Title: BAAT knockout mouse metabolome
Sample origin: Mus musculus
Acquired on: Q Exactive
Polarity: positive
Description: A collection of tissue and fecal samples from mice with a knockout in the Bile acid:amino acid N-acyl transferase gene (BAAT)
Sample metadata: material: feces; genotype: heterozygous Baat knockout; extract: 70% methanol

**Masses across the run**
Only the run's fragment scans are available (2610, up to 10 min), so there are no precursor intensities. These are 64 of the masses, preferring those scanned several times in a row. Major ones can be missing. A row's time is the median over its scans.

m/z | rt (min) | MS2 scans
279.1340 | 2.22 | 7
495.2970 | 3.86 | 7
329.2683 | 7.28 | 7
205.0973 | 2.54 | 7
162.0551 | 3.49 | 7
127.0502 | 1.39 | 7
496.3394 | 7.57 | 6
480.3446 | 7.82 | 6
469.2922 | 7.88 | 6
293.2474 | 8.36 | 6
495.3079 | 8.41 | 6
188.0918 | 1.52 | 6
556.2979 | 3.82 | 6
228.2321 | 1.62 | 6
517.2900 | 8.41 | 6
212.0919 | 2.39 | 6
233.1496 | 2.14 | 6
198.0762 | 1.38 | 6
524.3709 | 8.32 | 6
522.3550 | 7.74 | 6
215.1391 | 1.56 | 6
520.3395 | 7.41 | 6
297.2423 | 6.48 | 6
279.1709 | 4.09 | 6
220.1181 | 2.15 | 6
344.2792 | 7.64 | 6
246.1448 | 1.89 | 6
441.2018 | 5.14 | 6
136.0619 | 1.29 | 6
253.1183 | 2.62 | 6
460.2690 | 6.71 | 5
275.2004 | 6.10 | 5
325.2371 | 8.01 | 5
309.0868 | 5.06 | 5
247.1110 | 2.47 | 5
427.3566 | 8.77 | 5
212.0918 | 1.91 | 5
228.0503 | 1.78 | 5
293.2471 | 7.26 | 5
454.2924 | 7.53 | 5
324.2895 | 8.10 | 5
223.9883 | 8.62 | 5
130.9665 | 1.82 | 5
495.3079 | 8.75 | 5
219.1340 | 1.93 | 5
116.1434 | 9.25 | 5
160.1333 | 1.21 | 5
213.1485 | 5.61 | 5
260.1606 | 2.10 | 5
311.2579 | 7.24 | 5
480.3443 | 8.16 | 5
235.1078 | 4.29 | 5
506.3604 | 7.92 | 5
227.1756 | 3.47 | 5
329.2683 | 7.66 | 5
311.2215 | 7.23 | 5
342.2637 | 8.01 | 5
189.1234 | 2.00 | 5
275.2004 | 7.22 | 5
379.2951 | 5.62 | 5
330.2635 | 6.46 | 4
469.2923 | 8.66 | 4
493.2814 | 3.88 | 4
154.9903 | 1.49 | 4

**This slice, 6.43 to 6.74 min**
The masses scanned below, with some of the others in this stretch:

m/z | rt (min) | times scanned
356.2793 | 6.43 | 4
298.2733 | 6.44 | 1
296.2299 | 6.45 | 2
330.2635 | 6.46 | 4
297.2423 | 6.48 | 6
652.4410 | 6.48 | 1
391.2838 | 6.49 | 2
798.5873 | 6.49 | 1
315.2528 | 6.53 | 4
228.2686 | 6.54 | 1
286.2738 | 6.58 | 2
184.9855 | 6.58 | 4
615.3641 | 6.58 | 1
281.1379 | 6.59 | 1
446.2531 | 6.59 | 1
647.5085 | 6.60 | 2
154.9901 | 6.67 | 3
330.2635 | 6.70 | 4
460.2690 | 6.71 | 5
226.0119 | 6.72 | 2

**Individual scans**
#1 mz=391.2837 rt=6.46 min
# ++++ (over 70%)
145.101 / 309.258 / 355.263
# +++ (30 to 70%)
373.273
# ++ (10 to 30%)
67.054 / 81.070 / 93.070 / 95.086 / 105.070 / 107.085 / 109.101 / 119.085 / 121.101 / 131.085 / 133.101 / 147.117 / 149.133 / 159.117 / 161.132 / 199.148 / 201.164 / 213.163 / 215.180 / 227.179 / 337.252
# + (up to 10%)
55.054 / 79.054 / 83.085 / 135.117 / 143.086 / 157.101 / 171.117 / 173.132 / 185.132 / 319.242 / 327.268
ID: Neutral formula C24H38O4 ([M+H]+); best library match 12-Ketolithocholic acid, SMILES CC(CCC(=O)O)C1CCC2C3CCC4CC(O)CCC4(C)C3CC(=O)C12C. (Steroids and steroid derivatives).
Peak assignments:
79.054 C6H7+
81.070 C6H9+
93.070 C7H9+
95.086 C7H11+
105.070 C8H9+
107.085 C8H11+
109.101 C8H13+
119.085 C9H11+
121.101 C9H13+
131.085 C10H11+
133.101 C10H13+
135.117 C10H15+
143.086 C11H11+
145.101 C11H13+
147.117 C11H15+
149.133 C11H17+
157.101 C12H13+
159.117 C12H15+
161.132 C12H17+
171.117 C13H15+
173.132 C13H17+
185.132 C14H17+
199.148 C15H19+
201.164 C15H21+
213.163 C16H21+
215.180 C16H23+
227.179 C17H23+
309.258 C23H33+
319.242 C24H31+
327.268 C23H35O+ (loss of CH2O2 + H2O)
337.252 C24H33O+ (loss of 3 H2O)
355.263 C24H35O2+ (loss of 2 H2O)
373.273 C24H37O3+ (loss of H2O)

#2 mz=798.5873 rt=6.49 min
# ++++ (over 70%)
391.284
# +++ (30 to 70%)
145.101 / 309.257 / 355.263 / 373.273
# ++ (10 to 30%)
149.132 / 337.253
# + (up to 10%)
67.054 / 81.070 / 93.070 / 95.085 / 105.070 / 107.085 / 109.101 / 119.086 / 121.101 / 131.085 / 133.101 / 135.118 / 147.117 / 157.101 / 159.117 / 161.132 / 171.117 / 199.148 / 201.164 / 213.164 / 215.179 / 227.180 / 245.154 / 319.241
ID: Elutes with scan 1, and the two masses fit one molecule, C24H38O4, as [M+H]+ there and [2M+NH4]+ here. [2M+NH4]+ of C24H38O4; probably 12-Ketolithocholic acid, CC(CCC(=O)O)C1CCC2C3CCC4CC(O)CCC4(C)C3CC(=O)C12C or a near isomer. This ion alone may not settle the call. (p = 0.78).
Peak assignments:
67.054 C5H7+
81.070 C6H9+
93.070 C7H9+
95.085 C7H11+
107.085 C8H11+
109.101 C8H13+
119.086 C9H11+
121.101 C9H13+
133.101 C10H13+
145.101 C11H13+
147.117 C11H15+
149.132 C11H17+
159.117 C12H15+
161.132 C12H17+
199.148 C15H19+
201.164 C15H21+
213.164 C16H21+
215.179 C16H23+
227.180 C17H23+
245.154 C16H21O2+
309.257 C23H33+
337.253 C24H33O+
355.263 C24H35O2+
373.273 C24H37O3+
391.284 C24H39O4+

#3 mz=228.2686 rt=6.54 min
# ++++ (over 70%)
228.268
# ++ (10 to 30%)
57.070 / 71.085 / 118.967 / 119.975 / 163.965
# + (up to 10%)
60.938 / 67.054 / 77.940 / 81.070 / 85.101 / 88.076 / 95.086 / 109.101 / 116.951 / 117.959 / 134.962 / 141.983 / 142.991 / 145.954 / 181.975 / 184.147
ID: Best ion formula, uncertain: C15H34N+.

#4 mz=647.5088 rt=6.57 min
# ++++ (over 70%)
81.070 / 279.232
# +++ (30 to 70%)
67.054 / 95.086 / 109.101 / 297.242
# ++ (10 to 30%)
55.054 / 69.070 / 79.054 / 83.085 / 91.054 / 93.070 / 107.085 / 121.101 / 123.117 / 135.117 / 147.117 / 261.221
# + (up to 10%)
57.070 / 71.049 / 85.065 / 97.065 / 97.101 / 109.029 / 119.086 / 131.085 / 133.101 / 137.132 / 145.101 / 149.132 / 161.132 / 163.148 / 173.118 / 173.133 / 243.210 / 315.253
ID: Best ion formula, uncertain: C36H71O9+. This ion alone may not settle the call. (p = 0.83).
Peak assignments:
55.054 C4H7+
57.070 C4H9+
67.054 C5H7+
69.070 C5H9+
71.049 C4H7O+
79.054 C6H7+
81.070 C6H9+
83.085 C6H11+
85.065 C5H9O+
91.054 C7H7+
93.070 C7H9+
95.086 C7H11+
97.065 C6H9O+
97.101 C7H13+
107.085 C8H11+
109.029 C6H5O2+
109.101 C8H13+
119.086 C9H11+
121.101 C9H13+
123.117 C9H15+
133.101 C10H13+
135.117 C10H15+
137.132 C10H17+
145.101 C11H13+
147.117 C11H15+
149.132 C11H17+
161.132 C12H17+
163.148 C12H19+
173.118 C9H17O3+
173.133 C13H17+
243.210 C18H27+
261.221 C18H29O+
279.232 C18H31O2+
297.242 C18H33O3+
315.253 C18H35O4+

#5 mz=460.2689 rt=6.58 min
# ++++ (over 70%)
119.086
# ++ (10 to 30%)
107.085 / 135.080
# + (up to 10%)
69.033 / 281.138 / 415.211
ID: Best ion formula, uncertain: C26H38NO6+. A better scan would help confirm this. (p = 0.70).
Peak assignments:
69.033 C4H5O+
107.085 C8H11+
119.086 C9H11+
135.080 C9H11O+
415.211 C24H31O6+ (loss of C2H7N)

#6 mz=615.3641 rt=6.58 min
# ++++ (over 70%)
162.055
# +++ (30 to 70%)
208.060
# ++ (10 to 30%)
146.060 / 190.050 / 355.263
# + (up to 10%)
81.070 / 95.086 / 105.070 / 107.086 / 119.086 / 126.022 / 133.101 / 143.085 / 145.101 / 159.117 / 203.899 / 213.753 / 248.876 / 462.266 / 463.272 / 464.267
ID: Best ion formula, uncertain: C34H51N2O8+. (p = 0.54).
Peak assignments:
81.070 C6H9+
95.086 C7H11+
105.070 C8H9+
119.086 C9H11+
145.101 C11H13+
146.060 C9H8NO+
162.055 C9H8NO2+
190.050 C10H8NO3+
208.060 C10H10NO4+
355.263 C24H35O2+

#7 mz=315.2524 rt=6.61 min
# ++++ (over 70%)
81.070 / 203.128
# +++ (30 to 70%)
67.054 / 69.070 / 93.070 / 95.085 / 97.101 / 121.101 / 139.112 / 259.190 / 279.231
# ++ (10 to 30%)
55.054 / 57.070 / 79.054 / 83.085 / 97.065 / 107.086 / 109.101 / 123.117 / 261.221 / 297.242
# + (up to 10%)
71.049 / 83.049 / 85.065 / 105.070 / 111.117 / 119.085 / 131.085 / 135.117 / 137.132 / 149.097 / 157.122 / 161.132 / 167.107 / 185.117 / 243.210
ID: A weak lead: FA 18:1;O2, C18H34O4, [M+H]+. (p = 0.55).
Peak assignments:
55.054 C4H7+
57.070 C4H9+
67.054 C5H7+
69.070 C5H9+
71.049 C4H7O+
79.054 C6H7+
81.070 C6H9+
83.049 C5H7O+
83.085 C6H11+
85.065 C5H9O+
93.070 C7H9+
95.085 C7H11+
97.065 C6H9O+
97.101 C7H13+
105.070 C8H9+
107.086 C8H11+
109.101 C8H13+
111.117 C8H15+
119.085 C9H11+
121.101 C9H13+
123.117 C9H15+
131.085 C10H11+
135.117 C10H15+
137.132 C10H17+
139.112 C9H15O+
149.097 C10H13O+
157.122 C9H17O2+
161.132 C12H17+
167.107 C10H15O2+
185.117 C10H17O3+
203.128 C10H19O4+
243.210 C18H27+
259.190 C14H27O4+ (loss of C4H8)
261.221 C18H29O+ (loss of 3 H2O)
279.231 C18H31O2+ (loss of 2 H2O)
297.242 C18H33O3+ (loss of H2O)

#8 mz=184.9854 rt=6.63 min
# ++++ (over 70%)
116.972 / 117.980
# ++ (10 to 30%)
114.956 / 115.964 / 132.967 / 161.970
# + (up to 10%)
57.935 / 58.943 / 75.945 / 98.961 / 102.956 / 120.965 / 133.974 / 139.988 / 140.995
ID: Likely inorganic or metal-containing ion. (p = 0.80)

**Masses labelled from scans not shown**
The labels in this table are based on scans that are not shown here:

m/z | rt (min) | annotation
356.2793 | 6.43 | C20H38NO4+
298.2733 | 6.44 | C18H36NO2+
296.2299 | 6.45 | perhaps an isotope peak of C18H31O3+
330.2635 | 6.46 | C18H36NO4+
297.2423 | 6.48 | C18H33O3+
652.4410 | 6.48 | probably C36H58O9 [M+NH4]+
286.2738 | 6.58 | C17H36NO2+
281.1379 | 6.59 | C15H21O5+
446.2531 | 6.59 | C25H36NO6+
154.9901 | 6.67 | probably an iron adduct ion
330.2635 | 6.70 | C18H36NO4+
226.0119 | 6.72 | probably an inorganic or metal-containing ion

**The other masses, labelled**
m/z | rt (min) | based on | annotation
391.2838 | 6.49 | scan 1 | putatively 12-Ketolithocholic acid, C24H38O4 [M+H]+
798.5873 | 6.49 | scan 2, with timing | probably [2M+NH4]+ of the molecule that gives 391.2838 (putatively 12-Ketolithocholic acid)
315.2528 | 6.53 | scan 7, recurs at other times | tentatively FA 18:1;O2, C18H34O4 [M+H]+ (perhaps background, or a peak's tail)
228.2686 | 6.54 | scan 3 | tentatively C15H34N+
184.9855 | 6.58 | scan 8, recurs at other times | probably an inorganic or metal-containing ion (perhaps background, or a peak's tail)
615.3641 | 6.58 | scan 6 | tentatively C34H51N2O8+
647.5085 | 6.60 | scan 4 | tentatively C36H71O9+
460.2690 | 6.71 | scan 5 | tentatively C26H38NO6+

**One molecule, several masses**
- At 6.49 min, 2 masses probably come from one molecule, putatively 12-Ketolithocholic acid (C24H38O4): 391.2838 [M+H]+ and 798.5873 [2M+NH4]+.